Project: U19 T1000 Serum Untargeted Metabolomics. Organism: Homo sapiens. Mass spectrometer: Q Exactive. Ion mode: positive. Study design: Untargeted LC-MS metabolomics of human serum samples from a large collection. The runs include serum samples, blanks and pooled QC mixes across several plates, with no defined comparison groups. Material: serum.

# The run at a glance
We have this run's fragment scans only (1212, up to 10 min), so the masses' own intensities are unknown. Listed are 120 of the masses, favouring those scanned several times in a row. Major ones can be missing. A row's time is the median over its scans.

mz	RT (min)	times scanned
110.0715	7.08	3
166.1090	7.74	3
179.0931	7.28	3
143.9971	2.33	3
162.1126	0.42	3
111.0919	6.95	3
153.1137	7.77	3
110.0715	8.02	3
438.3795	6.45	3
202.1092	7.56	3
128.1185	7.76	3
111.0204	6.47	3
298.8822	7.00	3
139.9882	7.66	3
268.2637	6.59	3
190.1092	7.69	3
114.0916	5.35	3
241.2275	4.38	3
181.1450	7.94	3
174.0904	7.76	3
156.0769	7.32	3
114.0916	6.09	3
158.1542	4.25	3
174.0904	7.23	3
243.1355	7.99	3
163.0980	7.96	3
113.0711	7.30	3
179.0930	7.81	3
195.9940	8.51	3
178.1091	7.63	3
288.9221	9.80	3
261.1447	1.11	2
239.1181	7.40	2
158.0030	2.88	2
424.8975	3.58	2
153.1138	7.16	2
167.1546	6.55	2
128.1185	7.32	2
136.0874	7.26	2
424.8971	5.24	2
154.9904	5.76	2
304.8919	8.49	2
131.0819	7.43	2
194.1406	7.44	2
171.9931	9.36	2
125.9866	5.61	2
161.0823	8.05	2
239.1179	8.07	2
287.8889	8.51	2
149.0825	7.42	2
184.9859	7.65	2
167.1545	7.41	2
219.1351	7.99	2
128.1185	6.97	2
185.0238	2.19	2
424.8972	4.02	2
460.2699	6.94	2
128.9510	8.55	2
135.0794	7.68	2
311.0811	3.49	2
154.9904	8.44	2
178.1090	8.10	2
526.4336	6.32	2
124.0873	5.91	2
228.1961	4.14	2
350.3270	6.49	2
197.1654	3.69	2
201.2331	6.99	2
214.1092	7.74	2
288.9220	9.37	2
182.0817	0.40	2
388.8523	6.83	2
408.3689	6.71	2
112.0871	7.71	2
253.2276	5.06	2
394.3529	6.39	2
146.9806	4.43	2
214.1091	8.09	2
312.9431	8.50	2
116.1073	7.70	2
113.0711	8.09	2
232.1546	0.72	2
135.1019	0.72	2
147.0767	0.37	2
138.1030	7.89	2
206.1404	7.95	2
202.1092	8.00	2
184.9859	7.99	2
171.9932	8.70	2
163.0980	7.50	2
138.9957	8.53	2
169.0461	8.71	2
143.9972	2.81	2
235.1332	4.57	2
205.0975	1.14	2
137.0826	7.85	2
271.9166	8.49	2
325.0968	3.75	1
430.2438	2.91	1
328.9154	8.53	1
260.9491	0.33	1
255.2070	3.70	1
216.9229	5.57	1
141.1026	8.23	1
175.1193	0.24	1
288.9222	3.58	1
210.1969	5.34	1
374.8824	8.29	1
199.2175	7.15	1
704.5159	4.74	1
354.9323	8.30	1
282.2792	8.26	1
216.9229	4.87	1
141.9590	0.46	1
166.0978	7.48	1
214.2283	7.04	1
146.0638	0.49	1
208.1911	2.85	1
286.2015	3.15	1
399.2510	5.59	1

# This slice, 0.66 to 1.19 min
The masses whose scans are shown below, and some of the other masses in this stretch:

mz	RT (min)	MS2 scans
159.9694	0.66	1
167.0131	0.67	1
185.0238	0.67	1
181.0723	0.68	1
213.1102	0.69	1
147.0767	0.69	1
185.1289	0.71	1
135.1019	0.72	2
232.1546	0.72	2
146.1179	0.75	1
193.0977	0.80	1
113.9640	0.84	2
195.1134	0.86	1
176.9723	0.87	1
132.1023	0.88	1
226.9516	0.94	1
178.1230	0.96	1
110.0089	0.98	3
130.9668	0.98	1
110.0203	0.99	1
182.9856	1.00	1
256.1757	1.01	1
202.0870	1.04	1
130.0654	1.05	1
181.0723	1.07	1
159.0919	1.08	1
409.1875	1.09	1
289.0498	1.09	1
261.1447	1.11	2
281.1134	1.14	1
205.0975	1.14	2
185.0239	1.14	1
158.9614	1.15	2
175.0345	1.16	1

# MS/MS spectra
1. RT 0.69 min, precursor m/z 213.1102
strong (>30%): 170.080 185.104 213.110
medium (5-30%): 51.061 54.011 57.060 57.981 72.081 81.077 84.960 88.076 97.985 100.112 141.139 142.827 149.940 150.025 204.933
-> Small ions: 88.076 C4H10NO+, 72.081 C4H10N+.

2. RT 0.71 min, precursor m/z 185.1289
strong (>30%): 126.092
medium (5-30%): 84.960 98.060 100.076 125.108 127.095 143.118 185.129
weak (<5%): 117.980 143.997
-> Tentatively N-[3-(2-oxopyrrolidin-1-yl)propyl]acetamide, CC(=O)NCCCN1CCCC1=O (C9H16N2O2, [M+H]+).
Annotated peaks:
- 98.060 = C5H8NO+ (C4H9NO lost)
- 100.076 = C5H10NO+ (C4H7NO lost)
- 125.108 = C7H13N2+ (C2H4O2 lost)
- 126.092 = C7H12NO+ (C2H5NO lost)
- 143.118 = C7H15N2O+ (C2H2O lost)
- 185.129 = precursor
Possible structures for C9H16N2O2 [M+H]+ (probability):
- N-[3-(2-oxopyrrolidin-1-yl)propyl]acetamide, CC(=O)NCCCN1CCCC1=O: 51%
- none of these: 49%

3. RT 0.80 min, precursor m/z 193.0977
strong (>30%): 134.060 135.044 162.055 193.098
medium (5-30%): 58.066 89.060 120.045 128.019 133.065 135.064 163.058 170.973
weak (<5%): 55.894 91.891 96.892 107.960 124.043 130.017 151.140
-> Tentative composition C10H13N2O2+.
Annotated peaks:
- 58.066 = C3H8N+ (C7H5NO2 lost)
- 120.045 = C7H6NO+ (C3H7NO lost)
- 133.065 = C9H9O+ (CH4N2O lost)
- 134.060 = C8H8NO+ (C2H5NO lost)
- 135.044 = C8H7O2+ (C2H6N2 lost)
- 162.055 = C9H8NO2+ (CH5N lost)
- 193.098 = precursor
Possible structures for C10H12N2O2 [M+H]+ (probability):
- Oxoamide, CNC(=O)CCC(=O)c1cccnc1: 13%
- none of these: 87%

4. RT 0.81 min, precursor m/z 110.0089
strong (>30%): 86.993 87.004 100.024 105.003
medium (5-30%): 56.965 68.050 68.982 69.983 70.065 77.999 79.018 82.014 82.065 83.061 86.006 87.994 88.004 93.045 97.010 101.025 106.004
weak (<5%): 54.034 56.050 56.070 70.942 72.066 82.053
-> Likely magnesium adduct ion: MgC3H4NO2+.

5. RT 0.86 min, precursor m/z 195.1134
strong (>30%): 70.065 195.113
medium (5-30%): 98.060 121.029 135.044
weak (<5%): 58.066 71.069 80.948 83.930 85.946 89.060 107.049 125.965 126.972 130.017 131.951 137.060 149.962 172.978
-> [M+H]+ of C10H14N2O2; a weak lead is O=C1C2CCCN2C(=O)C2CCCN12 or something close to it.
Annotated peaks:
- 58.066 = C3H8N+ (C7H7NO2 lost)
- 70.065 = C4H8N+ (C6H7NO2 lost)
- 98.060 = C5H8NO+ (C5H7NO lost)
- 121.029 = C7H5O2+ (C3H10N2 lost)
- 135.044 = C8H7O2+ (C2H8N2 lost)
- 195.113 = precursor

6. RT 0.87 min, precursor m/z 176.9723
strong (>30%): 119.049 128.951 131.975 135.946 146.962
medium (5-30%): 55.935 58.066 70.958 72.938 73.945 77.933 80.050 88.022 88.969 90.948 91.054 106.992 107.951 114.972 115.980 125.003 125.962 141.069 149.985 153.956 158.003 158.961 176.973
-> Likely inorganic or metal-containing ion.

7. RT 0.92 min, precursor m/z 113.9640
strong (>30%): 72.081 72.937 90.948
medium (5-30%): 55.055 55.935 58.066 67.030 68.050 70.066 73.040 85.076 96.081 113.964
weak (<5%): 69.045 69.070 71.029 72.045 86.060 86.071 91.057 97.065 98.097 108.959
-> Likely iron adduct ion: FeC2H4NO+. This scan alone may not settle the call.

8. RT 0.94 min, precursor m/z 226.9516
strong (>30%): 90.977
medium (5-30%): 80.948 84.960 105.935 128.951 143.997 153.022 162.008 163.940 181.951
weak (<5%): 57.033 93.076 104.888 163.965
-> Likely salt cluster ion.

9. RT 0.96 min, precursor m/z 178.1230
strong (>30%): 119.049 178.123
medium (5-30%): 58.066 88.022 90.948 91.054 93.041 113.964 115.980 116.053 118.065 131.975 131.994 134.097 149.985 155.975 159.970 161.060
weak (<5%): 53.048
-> C11H16NO+; most likely C11H15NO as [M+H]+. No structure assigned.

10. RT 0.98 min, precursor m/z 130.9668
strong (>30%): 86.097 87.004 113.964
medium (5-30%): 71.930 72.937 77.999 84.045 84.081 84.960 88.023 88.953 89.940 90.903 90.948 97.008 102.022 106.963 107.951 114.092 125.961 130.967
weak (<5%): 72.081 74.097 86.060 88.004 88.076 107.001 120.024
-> Likely iron adduct ion: FeC2H5NO2+.

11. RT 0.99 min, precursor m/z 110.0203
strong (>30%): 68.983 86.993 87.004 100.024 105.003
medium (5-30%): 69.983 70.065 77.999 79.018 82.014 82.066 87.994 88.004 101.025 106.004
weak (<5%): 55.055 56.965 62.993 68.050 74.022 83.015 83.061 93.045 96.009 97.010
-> Likely inorganic or metal-containing ion.

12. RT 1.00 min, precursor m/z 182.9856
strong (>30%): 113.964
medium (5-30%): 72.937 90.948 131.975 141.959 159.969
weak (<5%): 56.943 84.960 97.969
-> Likely inorganic or metal-containing ion.

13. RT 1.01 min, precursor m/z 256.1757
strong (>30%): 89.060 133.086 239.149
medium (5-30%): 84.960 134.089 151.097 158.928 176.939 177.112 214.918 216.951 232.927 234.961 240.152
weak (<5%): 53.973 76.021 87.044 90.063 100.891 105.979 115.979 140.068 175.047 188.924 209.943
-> Likely pentaethylene glycol, OCCOCCOCCOCCOCCO (C10H22O6, [M+NH4]+). Class: Organooxygen compounds.
Annotated peaks:
- 89.060 = C4H9O2+
- 133.086 = C6H13O3+
- 151.097 = C6H15O4+ (C4H11NO2 lost)
- 177.112 = C8H17O4+
- 239.149 = C10H23O6+ (NH3 lost)
Possible structures for C10H22O6 [M+NH4]+ (probability):
- pentaethylene glycol, OCCOCCOCCOCCOCCO: 80%
- none of these: 20%

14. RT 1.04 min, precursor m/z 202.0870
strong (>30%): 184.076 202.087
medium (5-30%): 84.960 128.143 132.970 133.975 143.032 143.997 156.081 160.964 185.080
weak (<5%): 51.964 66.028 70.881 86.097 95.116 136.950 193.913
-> Precursor loses H2O to 184.076, CH2O2 to 156.081. Ranked ion formulas (unconfirmed): C12H12NO2+ 0.88. If right, neutral C12H11NO2, [M+H]+. Under C12H12NO2+: fragment formulas: 184.076 C12H10NO+, 156.081 C11H10N+.

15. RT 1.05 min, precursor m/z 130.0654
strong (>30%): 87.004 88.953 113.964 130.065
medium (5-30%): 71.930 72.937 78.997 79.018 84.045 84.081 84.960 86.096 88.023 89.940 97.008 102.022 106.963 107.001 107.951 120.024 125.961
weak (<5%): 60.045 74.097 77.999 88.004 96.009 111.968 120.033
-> Tentative composition C9H8N+. Possibly formed in the source. Much of the strong signal is not assigned to this ion.

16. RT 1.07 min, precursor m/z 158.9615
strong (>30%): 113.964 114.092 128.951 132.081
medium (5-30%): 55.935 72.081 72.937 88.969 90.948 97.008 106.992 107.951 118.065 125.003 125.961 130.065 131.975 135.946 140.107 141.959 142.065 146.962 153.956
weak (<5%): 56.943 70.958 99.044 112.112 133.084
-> Likely salt cluster ion.

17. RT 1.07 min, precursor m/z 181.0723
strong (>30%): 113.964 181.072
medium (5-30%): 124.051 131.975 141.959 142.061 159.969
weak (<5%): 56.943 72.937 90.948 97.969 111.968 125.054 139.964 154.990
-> The ion is C7H9N4O2+.

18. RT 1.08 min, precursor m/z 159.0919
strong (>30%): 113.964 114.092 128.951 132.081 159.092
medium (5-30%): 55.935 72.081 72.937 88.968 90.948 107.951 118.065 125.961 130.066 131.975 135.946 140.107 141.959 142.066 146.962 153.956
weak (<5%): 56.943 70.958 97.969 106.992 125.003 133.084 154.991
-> Tentative composition C10H11N2+. Much of the strong signal is not assigned to this ion.

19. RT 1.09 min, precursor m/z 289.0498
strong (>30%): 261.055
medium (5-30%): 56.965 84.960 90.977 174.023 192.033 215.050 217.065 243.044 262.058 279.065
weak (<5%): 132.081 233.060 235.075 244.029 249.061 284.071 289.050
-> Precursor loses CO to 261.055, CH2O2 to 243.044, C2H2O3 to 215.050.

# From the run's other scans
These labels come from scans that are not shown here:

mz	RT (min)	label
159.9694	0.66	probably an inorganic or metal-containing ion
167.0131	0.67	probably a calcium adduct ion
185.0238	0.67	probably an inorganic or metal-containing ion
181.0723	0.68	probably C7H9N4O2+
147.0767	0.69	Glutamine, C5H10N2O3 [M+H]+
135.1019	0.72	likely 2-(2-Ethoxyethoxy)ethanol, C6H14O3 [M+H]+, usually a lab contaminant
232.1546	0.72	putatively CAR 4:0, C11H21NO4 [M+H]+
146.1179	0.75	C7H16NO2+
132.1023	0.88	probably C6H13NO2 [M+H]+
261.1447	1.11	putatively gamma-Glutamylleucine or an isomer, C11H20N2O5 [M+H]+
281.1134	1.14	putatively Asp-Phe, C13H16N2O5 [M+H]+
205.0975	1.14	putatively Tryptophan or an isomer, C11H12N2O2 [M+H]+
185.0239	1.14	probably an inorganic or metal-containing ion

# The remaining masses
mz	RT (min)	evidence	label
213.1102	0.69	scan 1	unknown
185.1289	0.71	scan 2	tentatively N-[3-(2-oxopyrrolidin-1-yl)propyl]acetamide, C9H16N2O2 [M+H]+
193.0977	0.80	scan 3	tentatively C10H13N2O2+
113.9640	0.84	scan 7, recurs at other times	probably an iron adduct ion (perhaps background, or a peak's tail)
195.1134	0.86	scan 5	tentatively O=C1C2CCCN2C(=O)C2CCCN12 or an isomer, C10H14N2O2 [M+H]+
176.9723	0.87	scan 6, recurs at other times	probably an inorganic or metal-containing ion (perhaps background, or a peak's tail)
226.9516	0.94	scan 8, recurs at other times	probably a salt cluster ion (perhaps background, or a peak's tail)
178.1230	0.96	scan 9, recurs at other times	probably C11H15NO [M+H]+ (perhaps background, or a peak's tail)
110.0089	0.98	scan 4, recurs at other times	probably a magnesium adduct ion (perhaps background, or a peak's tail)
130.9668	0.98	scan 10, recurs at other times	probably an iron adduct ion (perhaps background, or a peak's tail)
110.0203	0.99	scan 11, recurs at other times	probably an inorganic or metal-containing ion (perhaps background, or a peak's tail)
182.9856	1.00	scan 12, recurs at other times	probably an inorganic or metal-containing ion (perhaps background, or a peak's tail)
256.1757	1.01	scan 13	likely pentaethylene glycol, C10H22O6 [M+NH4]+, usually a lab contaminant
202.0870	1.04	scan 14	unknown
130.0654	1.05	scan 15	tentatively C9H8N+ (the spectrum may be mixed)
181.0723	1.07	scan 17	probably C7H9N4O2+
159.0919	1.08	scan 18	tentatively C10H11N2+ (the spectrum may be mixed)
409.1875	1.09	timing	probably [2M+H]+ of the molecule that gives 205.0975 (putatively Tryptophan or an isomer)
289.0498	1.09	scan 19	unknown
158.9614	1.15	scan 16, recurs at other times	probably a salt cluster ion (perhaps background, or a peak's tail)
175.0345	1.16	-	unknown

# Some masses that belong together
- At 1.14 min, 2 masses probably come from one molecule, putatively Tryptophan or an isomer (C11H12N2O2): 205.0975 [M+H]+ and 409.1875 [2M+H]+.